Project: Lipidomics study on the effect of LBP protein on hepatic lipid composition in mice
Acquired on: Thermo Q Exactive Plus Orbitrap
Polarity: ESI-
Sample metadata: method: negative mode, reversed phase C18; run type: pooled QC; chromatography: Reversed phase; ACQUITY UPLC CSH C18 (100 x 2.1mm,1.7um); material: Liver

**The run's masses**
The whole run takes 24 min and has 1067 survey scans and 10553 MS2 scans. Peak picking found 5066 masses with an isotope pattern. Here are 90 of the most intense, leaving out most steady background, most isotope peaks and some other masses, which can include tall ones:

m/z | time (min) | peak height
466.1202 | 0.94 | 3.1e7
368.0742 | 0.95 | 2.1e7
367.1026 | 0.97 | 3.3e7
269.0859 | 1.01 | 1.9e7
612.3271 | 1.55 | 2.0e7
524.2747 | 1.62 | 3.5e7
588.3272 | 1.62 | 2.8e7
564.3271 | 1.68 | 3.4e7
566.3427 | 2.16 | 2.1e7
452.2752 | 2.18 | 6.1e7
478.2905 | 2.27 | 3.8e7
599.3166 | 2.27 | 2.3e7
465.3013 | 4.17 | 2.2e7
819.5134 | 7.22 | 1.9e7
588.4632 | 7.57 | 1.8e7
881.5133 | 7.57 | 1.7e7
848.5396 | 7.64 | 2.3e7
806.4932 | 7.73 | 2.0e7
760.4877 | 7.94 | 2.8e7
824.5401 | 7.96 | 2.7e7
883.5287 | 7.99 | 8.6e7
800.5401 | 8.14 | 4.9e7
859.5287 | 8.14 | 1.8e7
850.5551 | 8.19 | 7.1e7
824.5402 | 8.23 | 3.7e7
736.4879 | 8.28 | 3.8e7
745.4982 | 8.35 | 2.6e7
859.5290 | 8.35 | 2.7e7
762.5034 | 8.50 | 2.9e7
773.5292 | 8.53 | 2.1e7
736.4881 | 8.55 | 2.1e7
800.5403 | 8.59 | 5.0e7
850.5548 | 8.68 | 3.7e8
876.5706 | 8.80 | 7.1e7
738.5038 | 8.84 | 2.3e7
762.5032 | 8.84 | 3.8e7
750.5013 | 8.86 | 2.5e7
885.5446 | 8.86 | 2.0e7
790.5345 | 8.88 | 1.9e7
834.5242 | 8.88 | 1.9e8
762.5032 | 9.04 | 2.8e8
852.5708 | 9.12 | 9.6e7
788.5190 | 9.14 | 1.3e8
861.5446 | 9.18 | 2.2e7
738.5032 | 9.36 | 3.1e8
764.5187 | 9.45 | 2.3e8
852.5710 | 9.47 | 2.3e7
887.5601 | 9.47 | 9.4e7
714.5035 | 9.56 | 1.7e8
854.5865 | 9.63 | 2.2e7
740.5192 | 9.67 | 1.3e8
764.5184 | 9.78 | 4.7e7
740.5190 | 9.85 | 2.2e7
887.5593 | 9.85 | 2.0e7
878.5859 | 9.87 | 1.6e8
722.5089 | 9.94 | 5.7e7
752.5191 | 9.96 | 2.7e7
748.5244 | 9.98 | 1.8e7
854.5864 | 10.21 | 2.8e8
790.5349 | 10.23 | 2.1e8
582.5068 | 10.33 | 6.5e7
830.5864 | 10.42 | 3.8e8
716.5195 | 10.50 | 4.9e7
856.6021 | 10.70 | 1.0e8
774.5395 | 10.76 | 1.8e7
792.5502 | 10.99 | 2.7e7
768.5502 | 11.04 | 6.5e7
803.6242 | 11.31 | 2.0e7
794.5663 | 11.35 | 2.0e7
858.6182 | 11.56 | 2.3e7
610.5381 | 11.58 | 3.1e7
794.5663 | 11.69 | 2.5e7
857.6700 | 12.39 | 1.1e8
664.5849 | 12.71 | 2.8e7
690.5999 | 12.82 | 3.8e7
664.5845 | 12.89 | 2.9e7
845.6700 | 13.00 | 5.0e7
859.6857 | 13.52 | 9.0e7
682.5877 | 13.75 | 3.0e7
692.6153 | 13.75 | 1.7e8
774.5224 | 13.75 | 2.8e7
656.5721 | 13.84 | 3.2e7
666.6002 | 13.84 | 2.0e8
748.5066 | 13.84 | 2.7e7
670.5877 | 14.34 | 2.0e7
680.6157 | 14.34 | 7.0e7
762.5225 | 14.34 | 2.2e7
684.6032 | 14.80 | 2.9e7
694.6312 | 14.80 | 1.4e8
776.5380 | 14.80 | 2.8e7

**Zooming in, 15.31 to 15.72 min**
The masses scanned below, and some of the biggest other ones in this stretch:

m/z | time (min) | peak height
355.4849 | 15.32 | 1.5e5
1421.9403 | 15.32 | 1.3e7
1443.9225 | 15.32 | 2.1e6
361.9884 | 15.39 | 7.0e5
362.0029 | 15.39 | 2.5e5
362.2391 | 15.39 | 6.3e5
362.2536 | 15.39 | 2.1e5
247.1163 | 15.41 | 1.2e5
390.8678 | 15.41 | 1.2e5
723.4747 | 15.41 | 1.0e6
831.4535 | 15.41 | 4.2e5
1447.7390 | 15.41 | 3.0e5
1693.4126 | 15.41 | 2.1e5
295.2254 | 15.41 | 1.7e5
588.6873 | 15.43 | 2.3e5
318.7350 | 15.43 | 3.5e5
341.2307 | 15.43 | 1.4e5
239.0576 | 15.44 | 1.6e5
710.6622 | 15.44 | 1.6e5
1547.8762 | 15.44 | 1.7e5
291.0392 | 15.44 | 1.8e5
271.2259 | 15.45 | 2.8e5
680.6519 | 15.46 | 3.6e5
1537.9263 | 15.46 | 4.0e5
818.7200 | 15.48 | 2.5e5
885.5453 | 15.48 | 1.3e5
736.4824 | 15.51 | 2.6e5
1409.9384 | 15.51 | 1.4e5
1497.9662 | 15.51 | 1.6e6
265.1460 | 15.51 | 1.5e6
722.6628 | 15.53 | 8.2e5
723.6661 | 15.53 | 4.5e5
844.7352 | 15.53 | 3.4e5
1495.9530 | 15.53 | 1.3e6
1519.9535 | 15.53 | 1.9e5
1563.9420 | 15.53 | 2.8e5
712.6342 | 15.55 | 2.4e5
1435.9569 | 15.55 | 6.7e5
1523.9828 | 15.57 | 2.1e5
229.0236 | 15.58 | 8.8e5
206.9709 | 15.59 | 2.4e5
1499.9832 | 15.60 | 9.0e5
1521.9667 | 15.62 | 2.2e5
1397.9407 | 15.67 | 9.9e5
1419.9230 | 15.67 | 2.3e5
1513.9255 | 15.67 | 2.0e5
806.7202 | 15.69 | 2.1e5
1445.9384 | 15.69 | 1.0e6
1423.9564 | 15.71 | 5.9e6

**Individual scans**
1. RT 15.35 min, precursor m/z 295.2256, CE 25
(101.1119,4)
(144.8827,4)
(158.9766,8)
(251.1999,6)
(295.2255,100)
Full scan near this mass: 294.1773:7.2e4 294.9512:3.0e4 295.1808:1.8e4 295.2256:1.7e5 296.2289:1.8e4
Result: Ion formula probably C18H31O3-. This scan alone may not settle the call.

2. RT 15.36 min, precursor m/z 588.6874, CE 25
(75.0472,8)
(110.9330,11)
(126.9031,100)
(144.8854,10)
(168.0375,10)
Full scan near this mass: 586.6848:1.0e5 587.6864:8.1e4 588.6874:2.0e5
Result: Reads as inorganic or metal-containing ion. (p = 0.65)

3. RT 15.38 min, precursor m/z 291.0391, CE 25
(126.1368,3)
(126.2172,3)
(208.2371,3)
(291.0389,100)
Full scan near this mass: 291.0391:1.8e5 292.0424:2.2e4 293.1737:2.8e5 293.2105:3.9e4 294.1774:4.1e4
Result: Reads as inorganic or metal-containing ion. This scan alone may not settle the call. (p = 0.78)

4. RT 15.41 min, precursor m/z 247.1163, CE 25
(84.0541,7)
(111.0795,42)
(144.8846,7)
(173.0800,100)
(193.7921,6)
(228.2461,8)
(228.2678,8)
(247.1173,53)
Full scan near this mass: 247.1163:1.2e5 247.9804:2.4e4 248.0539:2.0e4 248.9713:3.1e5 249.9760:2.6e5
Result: Ion formula probably C11H19O6-. This scan alone may not settle the call. (p = 0.70).
Fragment ions:
247.1173: C11H19O6- (precursor)
173.0800: C8H13O4- loss of C3H6O2

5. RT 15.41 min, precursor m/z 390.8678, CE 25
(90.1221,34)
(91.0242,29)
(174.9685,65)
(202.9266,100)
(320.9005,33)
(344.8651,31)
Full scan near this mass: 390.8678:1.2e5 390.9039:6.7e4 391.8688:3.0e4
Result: Reads as inorganic or metal-containing ion. (p = 0.80)

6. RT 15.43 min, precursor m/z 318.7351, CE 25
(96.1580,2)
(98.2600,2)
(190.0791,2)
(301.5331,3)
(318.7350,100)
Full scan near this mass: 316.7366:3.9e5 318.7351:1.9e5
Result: Reads as inorganic or metal-containing ion. This scan alone may not settle the call. (p = 0.78)

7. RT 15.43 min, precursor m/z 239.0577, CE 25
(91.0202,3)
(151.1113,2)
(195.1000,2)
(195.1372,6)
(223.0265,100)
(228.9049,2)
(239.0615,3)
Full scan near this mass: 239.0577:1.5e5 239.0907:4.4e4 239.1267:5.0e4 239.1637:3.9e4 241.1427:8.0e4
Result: Candidate ion formulas, none certain: C11H12ClN2O2- 0.42.

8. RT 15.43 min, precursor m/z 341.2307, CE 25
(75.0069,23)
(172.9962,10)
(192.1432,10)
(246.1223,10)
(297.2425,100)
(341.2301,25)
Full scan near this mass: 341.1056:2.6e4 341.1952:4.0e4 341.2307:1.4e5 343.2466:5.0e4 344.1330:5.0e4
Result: Ion formula C19H33O5-; adduct and structure open.

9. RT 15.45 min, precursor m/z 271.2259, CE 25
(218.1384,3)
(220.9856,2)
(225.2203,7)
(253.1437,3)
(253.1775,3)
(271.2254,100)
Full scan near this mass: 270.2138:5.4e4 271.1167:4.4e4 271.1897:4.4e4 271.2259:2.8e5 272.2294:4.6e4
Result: Ion formula C16H31O3-; adduct and structure open.

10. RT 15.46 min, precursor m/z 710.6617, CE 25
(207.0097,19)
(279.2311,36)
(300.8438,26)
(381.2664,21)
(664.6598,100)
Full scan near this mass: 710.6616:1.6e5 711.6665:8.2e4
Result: Ion formula C44H88NO5-; adduct and structure open. This scan alone may not settle the call.

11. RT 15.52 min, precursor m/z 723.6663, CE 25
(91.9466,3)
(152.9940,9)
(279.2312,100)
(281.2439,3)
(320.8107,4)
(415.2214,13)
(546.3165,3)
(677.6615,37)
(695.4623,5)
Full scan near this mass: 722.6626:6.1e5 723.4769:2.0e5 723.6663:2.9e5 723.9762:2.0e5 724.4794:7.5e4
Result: Ion formula C45H88NO5-; adduct and structure open. (p = 0.96) Likely class: Sphingolipids. The selected precursor is its M+1 isotope peak. The spectrum may be mixed.

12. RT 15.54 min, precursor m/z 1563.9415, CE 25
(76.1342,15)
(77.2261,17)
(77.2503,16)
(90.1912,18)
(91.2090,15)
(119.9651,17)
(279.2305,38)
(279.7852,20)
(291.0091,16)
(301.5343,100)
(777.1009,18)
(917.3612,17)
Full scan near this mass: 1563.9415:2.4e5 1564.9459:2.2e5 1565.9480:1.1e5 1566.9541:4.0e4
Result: Ion formula probably C86H142NaO19P2-. Another ion of the same compound would help confirm this. Much of the strong signal is not assigned to this ion.

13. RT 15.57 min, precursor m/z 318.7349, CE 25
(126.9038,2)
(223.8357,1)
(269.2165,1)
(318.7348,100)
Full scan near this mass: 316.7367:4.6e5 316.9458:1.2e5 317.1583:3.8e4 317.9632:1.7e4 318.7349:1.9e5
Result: Reads as inorganic or metal-containing ion. This scan alone may not settle the call. (p = 0.78)

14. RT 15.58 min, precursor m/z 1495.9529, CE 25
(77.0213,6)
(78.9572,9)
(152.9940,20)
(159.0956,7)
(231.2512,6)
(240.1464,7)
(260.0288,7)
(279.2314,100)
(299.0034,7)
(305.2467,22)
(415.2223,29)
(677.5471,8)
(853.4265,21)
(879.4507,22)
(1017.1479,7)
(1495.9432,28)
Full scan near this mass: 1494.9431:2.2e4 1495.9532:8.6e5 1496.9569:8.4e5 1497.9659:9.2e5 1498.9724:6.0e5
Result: C85H141O17P2-; most likely C85H142O17P2 as [M-H]-. No structure assigned. (p = 0.72). Likely class: Glycerophospholipids. This scan alone may not settle the call.
Fragment ions:
1495.9432: C85H141O17P2- (precursor)
415.2223: C21H36O6P-
305.2467: C20H33O2-
279.2314: C18H31O2-
152.9940: C3H6O5P-

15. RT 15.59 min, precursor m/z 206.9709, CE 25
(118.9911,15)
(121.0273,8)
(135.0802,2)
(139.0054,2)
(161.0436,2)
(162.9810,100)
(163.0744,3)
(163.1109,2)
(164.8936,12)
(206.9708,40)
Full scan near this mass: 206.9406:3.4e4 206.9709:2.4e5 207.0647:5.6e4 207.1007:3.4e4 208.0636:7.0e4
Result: Reads as inorganic or metal-containing ion. This scan alone may not settle the call. (p = 0.78)

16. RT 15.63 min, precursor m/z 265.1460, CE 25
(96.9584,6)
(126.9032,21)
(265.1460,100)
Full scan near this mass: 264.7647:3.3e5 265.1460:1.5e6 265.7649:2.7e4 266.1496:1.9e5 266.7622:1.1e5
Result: Ion formula probably C12H25O4S-.

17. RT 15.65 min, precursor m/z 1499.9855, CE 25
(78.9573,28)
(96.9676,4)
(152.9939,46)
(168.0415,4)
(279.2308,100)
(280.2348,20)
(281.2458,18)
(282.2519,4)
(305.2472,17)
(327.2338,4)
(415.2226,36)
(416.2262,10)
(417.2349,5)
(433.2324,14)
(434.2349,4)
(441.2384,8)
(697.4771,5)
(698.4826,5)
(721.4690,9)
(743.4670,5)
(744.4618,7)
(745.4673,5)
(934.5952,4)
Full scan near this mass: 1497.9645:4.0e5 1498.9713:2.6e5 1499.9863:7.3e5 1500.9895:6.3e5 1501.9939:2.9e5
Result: Ion formula probably C85H145O17P2-. This scan alone may not settle the call. (p = 0.70).
Fragment ions:
441.2384: C23H38O6P-
433.2324: C21H38O7P-
415.2226: C21H36O6P-
305.2472: C20H33O2-
281.2458: C18H33O2-
279.2308: C18H31O2-
152.9939: C3H6O5P-

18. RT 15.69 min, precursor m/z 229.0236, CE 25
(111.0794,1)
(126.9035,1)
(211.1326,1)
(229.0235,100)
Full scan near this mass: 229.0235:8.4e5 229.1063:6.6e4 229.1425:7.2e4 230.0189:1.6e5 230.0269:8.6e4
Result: Reads as inorganic or metal-containing ion. This scan alone may not settle the call. (p = 0.78)

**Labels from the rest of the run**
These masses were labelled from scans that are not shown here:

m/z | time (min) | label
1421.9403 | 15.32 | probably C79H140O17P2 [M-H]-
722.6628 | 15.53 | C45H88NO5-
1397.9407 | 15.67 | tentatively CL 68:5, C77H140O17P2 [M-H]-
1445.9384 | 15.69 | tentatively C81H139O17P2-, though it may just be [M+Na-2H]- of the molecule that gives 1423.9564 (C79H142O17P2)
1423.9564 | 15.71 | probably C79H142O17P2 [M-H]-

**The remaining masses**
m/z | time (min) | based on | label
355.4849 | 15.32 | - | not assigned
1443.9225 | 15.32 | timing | probably [M+Na-2H]- of the molecule that gives 1421.9403 (C79H140O17P2)
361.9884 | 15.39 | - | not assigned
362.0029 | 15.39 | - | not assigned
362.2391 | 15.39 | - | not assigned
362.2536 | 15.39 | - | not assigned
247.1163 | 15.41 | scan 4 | tentatively C11H19O6-
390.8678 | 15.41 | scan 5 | probably an inorganic or metal-containing ion
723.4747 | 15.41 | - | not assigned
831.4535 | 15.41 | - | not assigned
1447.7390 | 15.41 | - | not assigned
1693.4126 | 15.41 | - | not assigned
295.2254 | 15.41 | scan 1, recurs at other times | tentatively C18H31O3- (perhaps background, or a peak's tail)
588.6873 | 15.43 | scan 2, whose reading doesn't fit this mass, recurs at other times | not assigned (perhaps background, or a peak's tail)
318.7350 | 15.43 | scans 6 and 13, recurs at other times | probably an inorganic or metal-containing ion (perhaps background, or a peak's tail)
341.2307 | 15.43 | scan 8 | probably C19H33O5-
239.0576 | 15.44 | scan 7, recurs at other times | not assigned (perhaps background, or a peak's tail)
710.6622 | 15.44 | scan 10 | probably C44H88NO5-
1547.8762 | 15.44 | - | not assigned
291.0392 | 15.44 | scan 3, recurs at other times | probably an inorganic or metal-containing ion (perhaps background, or a peak's tail)
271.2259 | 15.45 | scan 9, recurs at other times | probably C16H31O3- (perhaps background, or a peak's tail)
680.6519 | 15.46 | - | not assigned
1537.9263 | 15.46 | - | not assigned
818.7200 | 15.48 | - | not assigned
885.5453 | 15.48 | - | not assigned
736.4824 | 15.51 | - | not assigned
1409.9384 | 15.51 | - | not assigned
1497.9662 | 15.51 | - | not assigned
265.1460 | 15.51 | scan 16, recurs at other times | tentatively C12H25O4S- (perhaps background, or a peak's tail)
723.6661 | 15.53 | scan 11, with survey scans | probably an isotope peak of 722.6628
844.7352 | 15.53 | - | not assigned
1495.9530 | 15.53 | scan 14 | probably C85H142O17P2 [M-H]-
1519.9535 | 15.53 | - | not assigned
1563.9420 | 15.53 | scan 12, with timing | probably [M-H+HCOONa]- of the molecule that gives 1495.9530 (C85H142O17P2)
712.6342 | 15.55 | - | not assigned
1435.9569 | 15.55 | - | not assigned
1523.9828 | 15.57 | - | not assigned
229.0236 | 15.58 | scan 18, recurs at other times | probably an inorganic or metal-containing ion (perhaps background, or a peak's tail)
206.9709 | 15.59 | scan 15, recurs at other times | probably an inorganic or metal-containing ion (perhaps background, or a peak's tail)
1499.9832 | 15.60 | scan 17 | tentatively C85H145O17P2-
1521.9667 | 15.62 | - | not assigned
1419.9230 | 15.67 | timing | probably [M+Na-2H]- of the molecule that gives 1397.9407 (tentatively CL 68:5)
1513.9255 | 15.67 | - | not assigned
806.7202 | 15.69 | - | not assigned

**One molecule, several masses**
- At 15.32 min, 2 masses probably come from one molecule, C79H140O17P2: 1421.9403 [M-H]- and 1443.9225 [M+Na-2H]-.
- At 15.53 min, 2 masses probably come from one molecule, C85H142O17P2: 1495.9530 [M-H]- and 1563.9420 [M-H+HCOONa]-.
- At 15.67 min, 2 masses probably come from one molecule, tentatively CL 68:5 (C77H140O17P2): 1397.9407 [M-H]- and 1419.9230 [M+Na-2H]-.